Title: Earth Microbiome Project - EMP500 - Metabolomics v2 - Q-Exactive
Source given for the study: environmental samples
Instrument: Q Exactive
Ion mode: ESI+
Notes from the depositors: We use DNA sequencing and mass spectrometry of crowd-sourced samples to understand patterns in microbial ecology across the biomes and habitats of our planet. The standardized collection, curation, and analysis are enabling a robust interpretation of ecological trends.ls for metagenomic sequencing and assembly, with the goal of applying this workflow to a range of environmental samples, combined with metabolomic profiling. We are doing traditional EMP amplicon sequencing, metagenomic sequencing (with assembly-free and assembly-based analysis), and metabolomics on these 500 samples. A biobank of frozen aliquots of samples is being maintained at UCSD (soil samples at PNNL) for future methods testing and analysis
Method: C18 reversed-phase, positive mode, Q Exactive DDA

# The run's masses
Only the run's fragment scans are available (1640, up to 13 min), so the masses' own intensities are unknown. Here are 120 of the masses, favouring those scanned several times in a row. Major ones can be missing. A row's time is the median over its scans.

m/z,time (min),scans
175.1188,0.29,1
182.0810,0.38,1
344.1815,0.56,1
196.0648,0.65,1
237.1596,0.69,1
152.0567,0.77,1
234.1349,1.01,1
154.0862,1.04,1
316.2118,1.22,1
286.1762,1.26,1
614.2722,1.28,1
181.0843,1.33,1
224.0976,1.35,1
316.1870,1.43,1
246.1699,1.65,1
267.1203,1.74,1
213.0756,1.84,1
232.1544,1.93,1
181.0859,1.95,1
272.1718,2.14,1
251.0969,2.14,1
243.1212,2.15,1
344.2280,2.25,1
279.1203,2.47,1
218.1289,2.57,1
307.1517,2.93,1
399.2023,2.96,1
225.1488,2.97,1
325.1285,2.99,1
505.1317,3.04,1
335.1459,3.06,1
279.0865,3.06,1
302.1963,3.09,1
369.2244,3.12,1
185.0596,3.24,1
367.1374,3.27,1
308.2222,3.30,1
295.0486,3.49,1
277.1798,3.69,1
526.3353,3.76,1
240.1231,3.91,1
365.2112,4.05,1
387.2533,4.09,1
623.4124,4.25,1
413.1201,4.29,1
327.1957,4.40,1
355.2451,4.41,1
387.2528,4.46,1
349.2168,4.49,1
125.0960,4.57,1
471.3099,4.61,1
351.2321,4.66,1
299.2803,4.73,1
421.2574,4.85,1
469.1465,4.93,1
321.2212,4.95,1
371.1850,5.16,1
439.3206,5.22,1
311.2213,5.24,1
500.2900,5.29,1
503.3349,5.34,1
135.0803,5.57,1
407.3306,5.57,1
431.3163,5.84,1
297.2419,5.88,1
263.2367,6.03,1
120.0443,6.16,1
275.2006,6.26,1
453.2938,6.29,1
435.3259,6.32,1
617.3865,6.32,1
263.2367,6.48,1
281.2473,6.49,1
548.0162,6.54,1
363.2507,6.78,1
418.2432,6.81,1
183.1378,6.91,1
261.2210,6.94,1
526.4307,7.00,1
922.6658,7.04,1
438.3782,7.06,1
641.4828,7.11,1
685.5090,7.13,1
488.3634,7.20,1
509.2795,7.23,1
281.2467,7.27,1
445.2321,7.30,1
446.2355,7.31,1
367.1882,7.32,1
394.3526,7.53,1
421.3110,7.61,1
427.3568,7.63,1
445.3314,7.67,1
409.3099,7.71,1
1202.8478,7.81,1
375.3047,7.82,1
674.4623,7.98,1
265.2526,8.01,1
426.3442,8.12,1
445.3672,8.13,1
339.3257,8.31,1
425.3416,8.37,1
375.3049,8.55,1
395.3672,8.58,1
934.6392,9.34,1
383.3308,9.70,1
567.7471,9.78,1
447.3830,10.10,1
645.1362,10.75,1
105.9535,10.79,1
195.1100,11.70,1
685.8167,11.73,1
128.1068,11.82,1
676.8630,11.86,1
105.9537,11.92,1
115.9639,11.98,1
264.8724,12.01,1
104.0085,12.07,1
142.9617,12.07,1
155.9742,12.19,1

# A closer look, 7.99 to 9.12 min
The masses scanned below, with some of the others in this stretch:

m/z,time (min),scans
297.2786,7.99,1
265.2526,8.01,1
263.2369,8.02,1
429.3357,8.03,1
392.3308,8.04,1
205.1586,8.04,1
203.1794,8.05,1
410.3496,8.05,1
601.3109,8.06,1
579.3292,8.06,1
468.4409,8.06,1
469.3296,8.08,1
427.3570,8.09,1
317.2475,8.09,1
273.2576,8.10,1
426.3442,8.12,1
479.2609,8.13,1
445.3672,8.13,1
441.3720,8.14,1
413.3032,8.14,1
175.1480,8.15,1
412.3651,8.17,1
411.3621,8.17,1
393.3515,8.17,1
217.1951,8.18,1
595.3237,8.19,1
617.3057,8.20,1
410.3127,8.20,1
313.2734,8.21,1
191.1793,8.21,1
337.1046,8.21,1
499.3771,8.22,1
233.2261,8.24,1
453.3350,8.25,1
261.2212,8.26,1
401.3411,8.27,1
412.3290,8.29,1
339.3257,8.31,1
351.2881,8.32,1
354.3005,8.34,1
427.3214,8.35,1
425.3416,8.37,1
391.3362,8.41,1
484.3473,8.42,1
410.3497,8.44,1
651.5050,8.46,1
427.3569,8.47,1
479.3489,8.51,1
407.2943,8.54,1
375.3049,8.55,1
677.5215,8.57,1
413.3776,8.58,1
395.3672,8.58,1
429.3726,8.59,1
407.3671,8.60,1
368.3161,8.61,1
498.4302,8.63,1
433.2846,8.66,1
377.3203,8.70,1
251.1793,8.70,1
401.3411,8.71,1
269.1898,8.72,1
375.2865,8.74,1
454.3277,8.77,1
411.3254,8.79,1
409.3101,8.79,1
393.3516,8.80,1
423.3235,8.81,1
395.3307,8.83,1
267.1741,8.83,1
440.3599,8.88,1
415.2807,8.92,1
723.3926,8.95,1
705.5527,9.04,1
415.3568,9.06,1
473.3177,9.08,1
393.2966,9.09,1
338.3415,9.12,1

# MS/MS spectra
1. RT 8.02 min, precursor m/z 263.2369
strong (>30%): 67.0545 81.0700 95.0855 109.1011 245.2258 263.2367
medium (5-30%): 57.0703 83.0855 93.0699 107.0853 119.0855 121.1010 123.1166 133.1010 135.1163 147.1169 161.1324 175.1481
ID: Ion formula C18H31O+; adduct and structure open.
Peak formulas, by exact mass:
57.0703: C4H9+
67.0545: C5H7+ loss of C13H24O
81.0700: C6H9+ loss of C12H22O
83.0855: C6H11+ loss of C12H20O
93.0699: C7H9+ loss of C11H22O
95.0855: C7H11+ loss of C11H20O
107.0853: C8H11+ loss of C10H20O
109.1011: C8H13+ loss of C10H18O
119.0855: C9H11+ loss of C9H20O
123.1166: C9H15+ loss of C9H16O
133.1010: C10H13+ loss of C8H18O
135.1163: C10H15+ loss of C8H16O
147.1169: C11H15+ loss of C7H16O
161.1324: C12H17+ loss of C6H14O
175.1481: C13H19+ loss of C5H12O
245.2258: C18H29+ loss of H2O
263.2367: C18H31O+ precursor

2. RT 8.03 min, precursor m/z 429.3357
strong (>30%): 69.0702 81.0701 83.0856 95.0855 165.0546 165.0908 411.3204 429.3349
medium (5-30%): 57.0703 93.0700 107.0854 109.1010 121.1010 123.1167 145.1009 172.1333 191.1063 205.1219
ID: [M+H]+ of C28H44O3, probably Ergosterol peroxide, CC(C)C(C)C=CC(C)C1CCC2C1(C)CCC1C23C=CC2(CC(O)CCC12C)OO3.
Chance of each structure for C28H44O3 [M+H]+:
Ergosterol peroxide, CC(C)C(C)C=CC(C)C1CCC2C1(C)CCC1C23C=CC2(CC(O)CCC12C)OO3, p=0.79
3beta,5alpha-dihydroxyergosta-7,22-dien-6-one, CC(C)C(C)C=CC(C)C1CCC2C3=CC(=O)C4(O)CC(O)CCC4(C)C3CCC21C, p=0.05
not listed, p=0.16
Peak formulas, by exact mass:
57.0703: C4H9+
69.0702: C5H9+
81.0701: C6H9+
83.0856: C6H11+
93.0700: C7H9+
95.0855: C7H11+
107.0854: C8H11+
109.1010: C8H13+
123.1167: C9H15+
145.1009: C11H13+
165.0546: C9H9O3+
165.0908: C10H13O2+
191.1063: C12H15O2+
205.1219: C13H17O2+
429.3349: C28H45O3+ precursor

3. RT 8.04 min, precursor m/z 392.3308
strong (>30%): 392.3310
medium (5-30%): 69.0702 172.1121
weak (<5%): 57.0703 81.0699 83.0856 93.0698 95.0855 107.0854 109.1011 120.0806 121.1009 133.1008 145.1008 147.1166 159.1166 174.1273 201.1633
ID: Formula candidates: C28H42N+, score 0.90. Assuming C28H42N+: assigned ions: 201.1633 C15H21+, 174.1273 C12H16N+, 172.1121 C12H14N+, 159.1166 C12H15+, 147.1166 C11H15+, 145.1008 C11H13+, 133.1008 C10H13+, 120.0806 C8H10N+, 109.1011 C8H13+, 107.0854 C8H11+, 95.0855 C7H11+, 93.0698 C7H9+, 83.0856 C6H11+, 81.0699 C6H9+, 69.0702 C5H9+, 57.0703 C4H9+.

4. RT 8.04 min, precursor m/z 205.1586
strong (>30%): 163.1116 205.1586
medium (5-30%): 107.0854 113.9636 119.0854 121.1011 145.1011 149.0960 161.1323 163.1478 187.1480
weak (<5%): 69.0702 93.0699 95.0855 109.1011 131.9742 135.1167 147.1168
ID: Ion formula C14H21O+; adduct and structure open.
Peak formulas, by exact mass:
93.0699: C7H9+ loss of C7H12O
95.0855: C7H11+ loss of C7H10O
107.0854: C8H11+ loss of C6H10O
119.0854: C9H11+ loss of C5H10O
135.1167: C10H15+ loss of C4H6O
145.1011: C11H13+ loss of C3H8O
149.0960: C10H13O+ loss of C4H8
161.1323: C12H17+ loss of C2H4O
163.1116: C11H15O+ loss of C3H6
163.1478: C12H19+ loss of C2H2O
187.1480: C14H19+ loss of H2O
205.1586: C14H21O+ precursor

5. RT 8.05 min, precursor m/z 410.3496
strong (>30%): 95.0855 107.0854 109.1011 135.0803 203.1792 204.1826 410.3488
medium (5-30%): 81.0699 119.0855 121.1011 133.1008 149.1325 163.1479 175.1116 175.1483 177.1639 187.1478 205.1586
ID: Ion formula C29H45O+; adduct and structure open. What was isolated is the M+1 isotope of that ion.

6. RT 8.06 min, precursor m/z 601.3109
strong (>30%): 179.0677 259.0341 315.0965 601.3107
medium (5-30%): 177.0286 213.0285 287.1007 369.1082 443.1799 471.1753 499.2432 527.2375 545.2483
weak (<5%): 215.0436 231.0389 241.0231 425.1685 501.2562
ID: Ion C28H51NaO10P+, likely [M+Na]+ of C28H51O10P; structure open.
Peak formulas, by exact mass:
177.0286: C4H11NaO4P+
179.0677: C8H12NaO3+
213.0285: C7H11NaO4P+
215.0436: C7H13NaO4P+
231.0389: C7H13NaO5P+
241.0231: C8H11NaO5P+
259.0341: C8H13NaO6P+
287.1007: C11H21NaO5P+
315.0965: C12H21NaO6P+
369.1082: C15H23NaO7P+
425.1685: C19H31NaO7P+ loss of C9H20O3
443.1799: C19H33NaO8P+ loss of C9H18O2
471.1753: C20H33NaO9P+ loss of C8H18O
499.2432: C23H41NaO8P+ loss of C5H10O2
527.2375: C24H41NaO9P+ loss of C4H10O
545.2483: C24H43NaO10P+ loss of C4H8
601.3107: C28H51NaO10P+ precursor

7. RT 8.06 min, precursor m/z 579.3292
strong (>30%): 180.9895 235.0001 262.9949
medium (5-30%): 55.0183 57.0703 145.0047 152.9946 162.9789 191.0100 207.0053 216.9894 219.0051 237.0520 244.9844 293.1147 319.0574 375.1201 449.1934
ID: Appears at about the same time as scan 6, and together they fit one molecule, C28H51O10P, as [M+Na]+ there and [M+H]+ here. That would make the ion C28H52O10P+.
Peak formulas, by exact mass:
55.0183: C3H3O+
57.0703: C4H9+
145.0047: C5H6O3P+
152.9946: C3H6O5P+
162.9789: C4H4O5P+
180.9895: C4H6O6P+
191.0100: C6H8O5P+
207.0053: C6H8O6P+
216.9894: C7H6O6P+
219.0051: C7H8O6P+
235.0001: C7H8O7P+
237.0520: C8H14O6P+
244.9844: C8H6O7P+
262.9949: C8H8O8P+
293.1147: C12H22O6P+
449.1934: C20H34O9P+ loss of C8H18O

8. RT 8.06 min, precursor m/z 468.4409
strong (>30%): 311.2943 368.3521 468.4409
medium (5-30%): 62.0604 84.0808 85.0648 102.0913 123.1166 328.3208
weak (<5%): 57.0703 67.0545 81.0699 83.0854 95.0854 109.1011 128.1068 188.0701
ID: [M+H]+ of C29H57NO3; probably CCCCCCCCCCCCCCCCCC(=O)OCCN1C(C)(C)CC(O)CC1(C)C or a near isomer.
Peak formulas, by exact mass:
57.0703: C4H9+
62.0604: C2H8NO+
84.0808: C5H10N+
85.0648: C5H9O+
102.0913: C5H12NO+
123.1166: C9H15+
311.2943: C20H39O2+ loss of C9H19NO
328.3208: C20H42NO2+ loss of C9H16O
368.3521: C23H46NO2+ loss of C6H12O
468.4409: C29H58NO3+ precursor

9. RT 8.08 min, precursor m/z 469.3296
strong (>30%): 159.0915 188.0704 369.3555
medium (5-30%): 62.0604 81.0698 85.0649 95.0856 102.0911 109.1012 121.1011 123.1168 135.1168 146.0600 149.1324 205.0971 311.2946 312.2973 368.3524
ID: Low-mass fragments fit 159.0915 C10H11N2+, 149.1324 C11H17+, 135.1168 C10H15+, 123.1168 C9H15+, 109.1012 C8H13+, 102.0911 C5H12NO+, 95.0856 C7H11+, 85.0649 C5H9O+, 81.0698 C6H9+, 62.0604 C2H8NO+. Commonly read as 159.0915 (tryptophan immonium), though other structures fit.

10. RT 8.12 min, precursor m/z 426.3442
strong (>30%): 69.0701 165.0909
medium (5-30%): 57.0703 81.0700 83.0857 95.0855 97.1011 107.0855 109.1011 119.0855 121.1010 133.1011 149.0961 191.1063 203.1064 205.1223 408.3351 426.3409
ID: Low-mass fragments fit 165.0909 C10H13O2+, 149.0961 C10H13O+, 133.1011 C10H13+, 119.0855 C9H11+, 109.1011 C8H13+, 107.0855 C8H11+, 97.1011 C7H13+, 95.0855 C7H11+, 83.0857 C6H11+, 81.0700 C6H9+, 69.0701 C5H9+, 57.0703 C4H9+.

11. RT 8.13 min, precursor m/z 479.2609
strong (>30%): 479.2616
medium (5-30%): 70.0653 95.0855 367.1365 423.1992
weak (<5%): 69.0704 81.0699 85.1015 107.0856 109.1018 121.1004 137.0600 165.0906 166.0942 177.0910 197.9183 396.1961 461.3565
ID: Mass differences fit C4H8 to 423.1992. Low-mass fragments fit 137.0600 C8H9O2+, 107.0856 C8H11+, 95.0855 C7H11+, 85.1015 C6H13+, 81.0699 C6H9+, 70.0653 C4H8N+. Commonly read as 70.0653 (proline immonium), though other structures fit.

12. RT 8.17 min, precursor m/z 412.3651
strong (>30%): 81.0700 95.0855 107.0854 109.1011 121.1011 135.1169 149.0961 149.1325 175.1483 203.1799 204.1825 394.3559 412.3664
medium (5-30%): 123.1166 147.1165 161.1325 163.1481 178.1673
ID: Ion C29H47O+, likely [M+H]+ of C29H46O; structure open. What was isolated is the M+1 isotope of that ion.

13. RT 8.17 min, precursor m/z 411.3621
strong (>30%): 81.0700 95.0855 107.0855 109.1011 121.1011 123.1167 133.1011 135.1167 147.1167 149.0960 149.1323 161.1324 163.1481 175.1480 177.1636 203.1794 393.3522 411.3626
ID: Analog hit: Beta-Boswellic acid | CC1CCC2(C)CCC3(C)C(=CCC4C5(C)CCC(O)C(C)(C(=O)O)C5CCC43C)C2C1C | [M+H-H2O]+ | delta -27.9949 | -CO. That gives C29H47O+. The scaffold is a hypothesis.
Peak formulas, by exact mass:
81.0700: C6H9+
95.0855: C7H11+
107.0855: C8H11+
109.1011: C8H13+
123.1167: C9H15+
133.1011: C10H13+
135.1167: C10H15+
147.1167: C11H15+
149.1323: C11H17+
161.1324: C12H17+
163.1481: C12H19+
175.1480: C13H19+
177.1636: C13H21+
203.1794: C15H23+
411.3626: C29H47O+ precursor

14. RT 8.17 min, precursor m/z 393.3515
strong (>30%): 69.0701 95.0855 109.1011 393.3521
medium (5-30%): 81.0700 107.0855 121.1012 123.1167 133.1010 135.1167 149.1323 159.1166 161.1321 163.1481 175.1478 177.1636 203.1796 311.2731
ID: Ion formula probably C29H45+.
Peak formulas, by exact mass:
69.0701: C5H9+
81.0700: C6H9+
95.0855: C7H11+
107.0855: C8H11+
109.1011: C8H13+
123.1167: C9H15+
133.1010: C10H13+
135.1167: C10H15+
149.1323: C11H17+
159.1166: C12H15+
161.1321: C12H17+
163.1481: C12H19+
175.1478: C13H19+
177.1636: C13H21+
203.1796: C15H23+ loss of C14H22
311.2731: C23H35+ loss of C6H10
393.3521: C29H45+ precursor

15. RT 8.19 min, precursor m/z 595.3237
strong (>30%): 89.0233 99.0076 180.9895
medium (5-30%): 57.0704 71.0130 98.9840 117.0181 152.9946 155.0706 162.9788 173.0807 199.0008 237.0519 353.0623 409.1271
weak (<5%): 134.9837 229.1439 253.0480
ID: Ion formula probably C28H52O11P+.
Peak formulas, by exact mass:
57.0704: C4H9+
71.0130: C3H3O2+
89.0233: C3H5O3+
98.9840: H4O4P+
99.0076: C4H3O3+
117.0181: C4H5O4+
152.9946: C3H6O5P+
155.0706: C8H11O3+
162.9788: C4H4O5P+
173.0807: C8H13O4+
180.9895: C4H6O6P+
199.0008: C4H8O7P+
237.0519: C8H14O6P+
353.0623: C12H18O10P+

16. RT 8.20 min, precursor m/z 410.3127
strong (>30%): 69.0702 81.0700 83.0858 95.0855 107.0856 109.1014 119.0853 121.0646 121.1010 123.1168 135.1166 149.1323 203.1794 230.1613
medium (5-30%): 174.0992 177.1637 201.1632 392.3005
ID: Ion formula probably C28H41O2+. What was isolated is the M+1 isotope of that ion.

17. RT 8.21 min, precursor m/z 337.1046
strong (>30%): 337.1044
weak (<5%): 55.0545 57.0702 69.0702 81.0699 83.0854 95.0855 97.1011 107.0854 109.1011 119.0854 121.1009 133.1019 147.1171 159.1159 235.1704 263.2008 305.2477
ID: Ion C18H18NaO5+, likely [M+Na]+ of C18H18O5; structure open. A better scan would help confirm this.
Peak formulas, by exact mass:
55.0545: C4H7+
57.0702: C4H9+
69.0702: C5H9+
81.0699: C6H9+
83.0854: C6H11+
95.0855: C7H11+
97.1011: C7H13+
107.0854: C8H11+
109.1011: C8H13+
119.0854: C9H11+
133.1019: C10H13+
147.1171: C11H15+ loss of C7H3NaO5
159.1159: C12H15+ loss of C6H3NaO5
337.1044: C18H18NaO5+ precursor

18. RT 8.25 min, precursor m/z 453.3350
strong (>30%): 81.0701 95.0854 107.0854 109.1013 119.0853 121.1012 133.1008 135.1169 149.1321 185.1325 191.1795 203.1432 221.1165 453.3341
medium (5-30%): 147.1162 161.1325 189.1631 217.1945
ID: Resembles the [M+H-H2O]+ spectrum of Trametenolic acid (CC(C)=CCCC(C(=O)O)C1CCC2(C)C3=C(CCC12C)C1(C)CCC(O)C(C)(C)C1CC3, m/z 439.3571); the precursor differs by +O -H2. That gives C30H45O3+. The link is tentative.
Peak formulas, by exact mass:
81.0701: C6H9+
95.0854: C7H11+
107.0854: C8H11+
109.1013: C8H13+
119.0853: C9H11+
133.1008: C10H13+
135.1169: C10H15+
147.1162: C11H15+
149.1321: C11H17+
161.1325: C12H17+
185.1325: C14H17+
189.1631: C14H21+
191.1795: C14H23+
203.1432: C14H19O+
453.3341: C30H45O3+ precursor

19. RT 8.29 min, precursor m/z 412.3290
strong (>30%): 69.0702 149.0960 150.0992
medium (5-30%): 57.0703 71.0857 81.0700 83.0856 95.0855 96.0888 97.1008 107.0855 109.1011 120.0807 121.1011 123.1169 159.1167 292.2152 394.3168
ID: Low-mass fragments fit 159.1167 C12H15+, 149.0960 C10H13O+, 123.1169 C9H15+, 120.0807 C8H10N+, 109.1011 C8H13+, 107.0855 C8H11+, 97.1008 C7H13+, 95.0855 C7H11+, 83.0856 C6H11+, 81.0700 C6H9+, 71.0857 C5H11+, 69.0702 C5H9+, 57.0703 C4H9+. Commonly read as 120.0807 (phenylalanine immonium), though other structures fit.

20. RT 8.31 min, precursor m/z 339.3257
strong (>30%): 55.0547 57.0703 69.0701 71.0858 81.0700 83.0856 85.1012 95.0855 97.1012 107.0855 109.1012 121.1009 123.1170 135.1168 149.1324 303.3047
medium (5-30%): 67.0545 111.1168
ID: Ion C22H43O2+, likely [M+H-H2O]+ of C22H44O3; structure open.
Peak formulas, by exact mass:
55.0547: C4H7+
57.0703: C4H9+
67.0545: C5H7+
69.0701: C5H9+
71.0858: C5H11+
81.0700: C6H9+
83.0856: C6H11+
85.1012: C6H13+
95.0855: C7H11+
97.1012: C7H13+
107.0855: C8H11+
109.1012: C8H13+
111.1168: C8H15+
123.1170: C9H15+
135.1168: C10H15+
149.1324: C11H17+
303.3047: C22H39+ loss of 2 H2O

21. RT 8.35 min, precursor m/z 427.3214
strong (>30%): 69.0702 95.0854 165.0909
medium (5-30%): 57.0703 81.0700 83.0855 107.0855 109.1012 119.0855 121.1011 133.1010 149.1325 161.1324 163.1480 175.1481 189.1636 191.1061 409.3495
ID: Ion formula probably C28H43O3+. A better scan would help confirm this.
Peak formulas, by exact mass:
57.0703: C4H9+
69.0702: C5H9+
81.0700: C6H9+
83.0855: C6H11+
95.0854: C7H11+
107.0855: C8H11+
109.1012: C8H13+
119.0855: C9H11+
133.1010: C10H13+
149.1325: C11H17+
161.1324: C12H17+
163.1480: C12H19+
165.0909: C10H13O2+
175.1481: C13H19+
189.1636: C14H21+
191.1061: C12H15O2+

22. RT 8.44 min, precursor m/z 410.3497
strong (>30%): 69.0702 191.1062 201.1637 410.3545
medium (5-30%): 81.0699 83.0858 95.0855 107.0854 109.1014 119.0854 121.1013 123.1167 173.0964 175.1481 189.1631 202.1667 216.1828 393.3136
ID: Ion formula C29H45O+; adduct and structure open. What was isolated is the M+1 isotope of that ion.

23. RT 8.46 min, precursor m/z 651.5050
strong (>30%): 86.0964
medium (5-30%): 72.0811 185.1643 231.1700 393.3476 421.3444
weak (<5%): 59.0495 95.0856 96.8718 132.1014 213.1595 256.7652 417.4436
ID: Ion C36H67N4O6+, likely [M+H]+ of C36H66N4O6; structure open. Likely class: Peptidomimetics.
Peak formulas, by exact mass:
72.0811: C4H10N+
86.0964: C5H12N+
132.1014: C6H14NO2+
185.1643: C10H21N2O+
213.1595: C11H21N2O2+
231.1700: C11H23N2O3+
393.3476: C24H45N2O2+

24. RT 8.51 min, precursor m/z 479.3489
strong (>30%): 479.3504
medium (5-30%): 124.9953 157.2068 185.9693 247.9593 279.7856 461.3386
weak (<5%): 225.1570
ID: Ion formula probably C30H48NaO3+. Another ion of the same compound would help confirm this.

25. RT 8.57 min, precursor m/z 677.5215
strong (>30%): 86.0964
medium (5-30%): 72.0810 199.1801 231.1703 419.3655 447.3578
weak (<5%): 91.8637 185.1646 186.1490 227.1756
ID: Low-mass fragments fit 86.0964 C5H12N+, 72.0810 C4H10N+. Commonly read as 86.0964 (leucine or isoleucine immonium), though other structures fit.

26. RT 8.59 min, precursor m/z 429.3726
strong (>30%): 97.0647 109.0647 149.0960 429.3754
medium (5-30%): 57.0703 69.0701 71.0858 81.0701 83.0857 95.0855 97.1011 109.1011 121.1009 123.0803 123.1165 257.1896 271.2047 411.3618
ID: Ion C29H49O2+, likely [M+H]+ of C29H48O2; structure open. A better scan would help confirm this.
Peak formulas, by exact mass:
57.0703: C4H9+
69.0701: C5H9+
71.0858: C5H11+
81.0701: C6H9+
83.0857: C6H11+
95.0855: C7H11+
97.0647: C6H9O+
97.1011: C7H13+
109.0647: C7H9O+
109.1011: C8H13+
123.0803: C8H11O+
123.1165: C9H15+
149.0960: C10H13O+
257.1896: C18H25O+ loss of C11H24O
271.2047: C19H27O+ loss of C10H22O
411.3618: C29H47O+ loss of H2O
429.3754: C29H49O2+ precursor

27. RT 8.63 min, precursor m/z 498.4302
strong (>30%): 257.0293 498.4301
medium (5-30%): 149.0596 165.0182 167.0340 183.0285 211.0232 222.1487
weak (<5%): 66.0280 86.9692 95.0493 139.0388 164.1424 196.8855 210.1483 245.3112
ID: Low-mass fragments fit 139.0388 C7H7O3+, 95.0493 C6H7O+.

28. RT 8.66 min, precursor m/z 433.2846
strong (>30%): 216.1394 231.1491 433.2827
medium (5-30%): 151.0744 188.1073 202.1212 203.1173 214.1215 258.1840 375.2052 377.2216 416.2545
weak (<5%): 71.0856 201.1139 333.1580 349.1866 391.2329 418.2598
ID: Ion formula C28H37N2O2+; adduct and structure open.
Peak formulas, by exact mass:
71.0856: C5H11+
151.0744: C9H11O2+
188.1073: C12H14NO+
203.1173: C12H15N2O+
214.1215: C14H16NO+
231.1491: C14H19N2O+
375.2052: C24H27N2O2+ loss of C4H10
377.2216: C24H29N2O2+ loss of C4H8
433.2827: C28H37N2O2+ precursor

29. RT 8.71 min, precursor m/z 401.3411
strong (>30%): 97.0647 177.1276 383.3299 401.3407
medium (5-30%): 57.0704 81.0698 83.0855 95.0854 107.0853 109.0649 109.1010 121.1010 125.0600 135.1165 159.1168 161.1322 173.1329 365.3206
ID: Tentatively 7-alpha-hydroxy-4-cholesten-3-one, CC(C)CCCC(C)C1CCC2C3C(O)CC4=CC(=O)CCC4(C)C3CCC12C or a related isomer (C27H44O2, [M+H]+).
Chance of each structure for C27H44O2 [M+H]+:
7-alpha-hydroxy-4-cholesten-3-one, CC(C)CCCC(C)C1CCC2C3C(O)CC4=CC(=O)CCC4(C)C3CCC12C, p=0.39
CC(C)CCCC(C)C1CC(O)C2C3CC=C4CC(=O)CCC4(C)C3CCC12C, p=0.08
CC(C)CCCC(C)C1CCC2C3CC(O)C4=CC(=O)CCC4(C)C3CCC12C, p=0.06
CC(C)CCCC(C)C1CCC2C3CCC4=CC(=O)CCC4(C)C3C(O)CC12C, p=0.05
CC(C)CCCC(C)C1CCC2C3CCC4=CC(=O)CC(O)C4(C)C3CCC12C, p=0.04
not listed, p=0.38
Peak formulas, by exact mass:
57.0704: C4H9+
81.0698: C6H9+
83.0855: C6H11+
95.0854: C7H11+
97.0647: C6H9O+
107.0853: C8H11+
109.0649: C7H9O+
109.1010: C8H13+
125.0600: C7H9O2+
135.1165: C10H15+
159.1168: C12H15+
161.1322: C12H17+
173.1329: C13H17+
177.1276: C12H17O+
365.3206: C27H41+ loss of 2 H2O
383.3299: C27H43O+ loss of H2O
401.3407: C27H45O2+ precursor

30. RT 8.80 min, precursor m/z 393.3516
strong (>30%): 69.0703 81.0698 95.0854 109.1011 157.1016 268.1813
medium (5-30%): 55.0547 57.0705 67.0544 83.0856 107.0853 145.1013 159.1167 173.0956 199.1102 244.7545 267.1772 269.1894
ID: Ion formula probably C29H45+. Another ion of the same compound would help confirm this.
Peak formulas, by exact mass:
55.0547: C4H7+
57.0705: C4H9+
67.0544: C5H7+
69.0703: C5H9+
81.0698: C6H9+
83.0856: C6H11+
95.0854: C7H11+
107.0853: C8H11+
109.1011: C8H13+
145.1013: C11H13+
157.1016: C12H13+
159.1167: C12H15+

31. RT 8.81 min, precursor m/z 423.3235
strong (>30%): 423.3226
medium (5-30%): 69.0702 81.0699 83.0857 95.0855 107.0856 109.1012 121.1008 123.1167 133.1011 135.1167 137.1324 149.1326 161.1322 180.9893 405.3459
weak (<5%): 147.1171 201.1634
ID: Formula candidates: C22H48O5P+, score 0.08. Low-mass fragments fit 161.1322 C12H17+, 149.1326 C11H17+, 147.1171 C11H15+, 137.1324 C10H17+, 135.1167 C10H15+, 133.1011 C10H13+, 123.1167 C9H15+, 109.1012 C8H13+, 107.0856 C8H11+, 95.0855 C7H11+, 83.0857 C6H11+, 81.0699 C6H9+, 69.0702 C5H9+.

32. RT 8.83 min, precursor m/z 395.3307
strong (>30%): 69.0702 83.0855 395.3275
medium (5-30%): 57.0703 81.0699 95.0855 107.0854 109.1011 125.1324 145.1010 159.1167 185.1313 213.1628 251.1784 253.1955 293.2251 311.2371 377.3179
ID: Ion C28H43O+, likely [M+H]+ of C28H42O; structure open.
Chance of each structure:
CC(C)C(C)C=CC(C)C1CC=C2C3=C(CCC21C)C1(C)CCC(O)CC1=CC3 as [M+H]+, p=0.18
Cerevisterol, CC(C)C(C)C=CC(C)C1CCC2C3=CC(O)C4(O)CC(O)CCC4(C)C3CCC21C as [M+H-2H2O]+, p=0.14
not listed, p=0.68
Peak formulas, by exact mass:
57.0703: C4H9+
69.0702: C5H9+
81.0699: C6H9+
83.0855: C6H11+
95.0855: C7H11+
107.0854: C8H11+
109.1011: C8H13+
125.1324: C9H17+
145.1010: C11H13+
159.1167: C12H15+
213.1628: C16H21+ loss of C12H22O
251.1784: C19H23+ loss of C9H20O
253.1955: C19H25+ loss of C9H18O
311.2371: C22H31O+ loss of C6H12
395.3275: C28H43O+ precursor

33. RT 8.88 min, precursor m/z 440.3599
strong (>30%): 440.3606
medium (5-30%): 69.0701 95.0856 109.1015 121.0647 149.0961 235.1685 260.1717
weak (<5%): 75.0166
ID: Ion formula probably C30H47O2+. What was isolated is the M+1 isotope of that ion.

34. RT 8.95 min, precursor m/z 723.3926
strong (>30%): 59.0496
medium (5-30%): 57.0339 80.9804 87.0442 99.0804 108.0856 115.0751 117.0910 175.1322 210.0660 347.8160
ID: Formula candidates: C38H59O13+, score 0.13. Low-mass fragments fit 117.0910 C6H13O2+, 115.0751 C6H11O2+, 99.0804 C6H11O+, 87.0442 C4H7O2+, 59.0496 C3H7O+, 57.0339 C3H5O+.

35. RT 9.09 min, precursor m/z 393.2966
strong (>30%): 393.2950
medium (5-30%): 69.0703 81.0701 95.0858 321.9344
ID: Ion formula probably C22H42NaO4+. Another ion of the same compound would help confirm this.
Peak formulas, by exact mass:
69.0703: C5H9+
81.0701: C6H9+
95.0858: C7H11+
393.2950: C22H42NaO4+ precursor

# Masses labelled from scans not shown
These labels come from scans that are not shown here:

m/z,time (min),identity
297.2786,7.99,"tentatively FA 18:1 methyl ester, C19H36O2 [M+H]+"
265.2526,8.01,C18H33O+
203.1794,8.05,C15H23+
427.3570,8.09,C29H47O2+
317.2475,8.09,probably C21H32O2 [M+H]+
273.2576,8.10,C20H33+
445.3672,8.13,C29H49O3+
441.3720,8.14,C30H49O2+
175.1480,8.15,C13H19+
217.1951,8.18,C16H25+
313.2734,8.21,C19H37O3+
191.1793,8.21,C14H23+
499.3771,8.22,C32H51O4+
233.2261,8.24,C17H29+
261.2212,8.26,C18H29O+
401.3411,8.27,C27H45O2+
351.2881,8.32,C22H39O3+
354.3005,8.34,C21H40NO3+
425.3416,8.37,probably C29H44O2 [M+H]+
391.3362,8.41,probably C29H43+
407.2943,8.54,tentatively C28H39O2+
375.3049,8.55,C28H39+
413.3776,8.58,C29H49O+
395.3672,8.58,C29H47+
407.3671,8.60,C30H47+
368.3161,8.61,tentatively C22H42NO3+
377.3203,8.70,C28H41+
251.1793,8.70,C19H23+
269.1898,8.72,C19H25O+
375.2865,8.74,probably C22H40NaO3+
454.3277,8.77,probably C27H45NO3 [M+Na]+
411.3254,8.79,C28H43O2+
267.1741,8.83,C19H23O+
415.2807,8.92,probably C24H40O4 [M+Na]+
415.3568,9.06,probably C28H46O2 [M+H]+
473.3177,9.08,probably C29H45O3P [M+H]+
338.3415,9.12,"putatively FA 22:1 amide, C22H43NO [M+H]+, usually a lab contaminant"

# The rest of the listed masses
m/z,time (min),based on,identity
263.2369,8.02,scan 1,C18H31O+
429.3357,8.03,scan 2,"likely Ergosterol peroxide, C28H44O3 [M+H]+"
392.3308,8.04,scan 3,unassigned
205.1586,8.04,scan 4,C14H21O+
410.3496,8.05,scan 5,perhaps an isotope peak of C29H45O+
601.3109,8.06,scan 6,probably C28H51O10P [M+Na]+
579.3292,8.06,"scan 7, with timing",probably [M+H]+ of the molecule that gives 601.3109 (C28H51O10P)
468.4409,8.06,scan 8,"likely CCCCCCCCCCCCCCCCCC(=O)OCCN1C(C)(C)CC(O)CC1(C)C or an isomer, C29H57NO3 [M+H]+, usually a lab contaminant"
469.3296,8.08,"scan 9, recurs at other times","unassigned (perhaps background, or a peak's tail)"
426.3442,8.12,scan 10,unassigned
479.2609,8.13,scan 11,unassigned
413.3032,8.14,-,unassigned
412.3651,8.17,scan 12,perhaps an isotope peak of C29H47O+
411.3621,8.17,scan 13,C29H47O+
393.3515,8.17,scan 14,tentatively C29H45+
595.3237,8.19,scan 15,tentatively C28H52O11P+
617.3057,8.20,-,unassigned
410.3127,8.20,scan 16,perhaps an isotope peak of C28H41O2+
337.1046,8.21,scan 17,probably C18H18O5 [M+Na]+
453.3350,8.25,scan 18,C30H45O3+
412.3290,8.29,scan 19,unassigned
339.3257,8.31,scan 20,probably C22H44O3 [M+H-H2O]+
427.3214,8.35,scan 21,tentatively C28H43O3+
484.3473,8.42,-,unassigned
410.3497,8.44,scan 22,perhaps an isotope peak of C29H45O+
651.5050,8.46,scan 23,probably C36H66N4O6 [M+H]+
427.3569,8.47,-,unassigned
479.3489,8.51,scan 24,tentatively C30H48NaO3+
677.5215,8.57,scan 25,unassigned
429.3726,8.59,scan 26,probably C29H48O2 [M+H]+
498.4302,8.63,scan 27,unassigned
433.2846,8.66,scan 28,C28H37N2O2+
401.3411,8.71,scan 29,"tentatively 7-alpha-hydroxy-4-cholesten-3-one or an isomer, C27H44O2 [M+H]+"
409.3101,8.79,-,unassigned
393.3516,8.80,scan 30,tentatively C29H45+
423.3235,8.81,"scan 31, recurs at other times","unassigned (perhaps background, or a peak's tail)"
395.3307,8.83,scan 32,probably C28H42O [M+H]+
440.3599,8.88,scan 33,perhaps an isotope peak of C30H47O2+
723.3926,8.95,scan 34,unassigned
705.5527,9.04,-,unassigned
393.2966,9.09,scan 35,tentatively C22H42NaO4+

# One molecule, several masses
- At 8.06 min, 2 masses probably come from one molecule, C28H51O10P: 601.3109 [M+Na]+ and 579.3292 [M+H]+.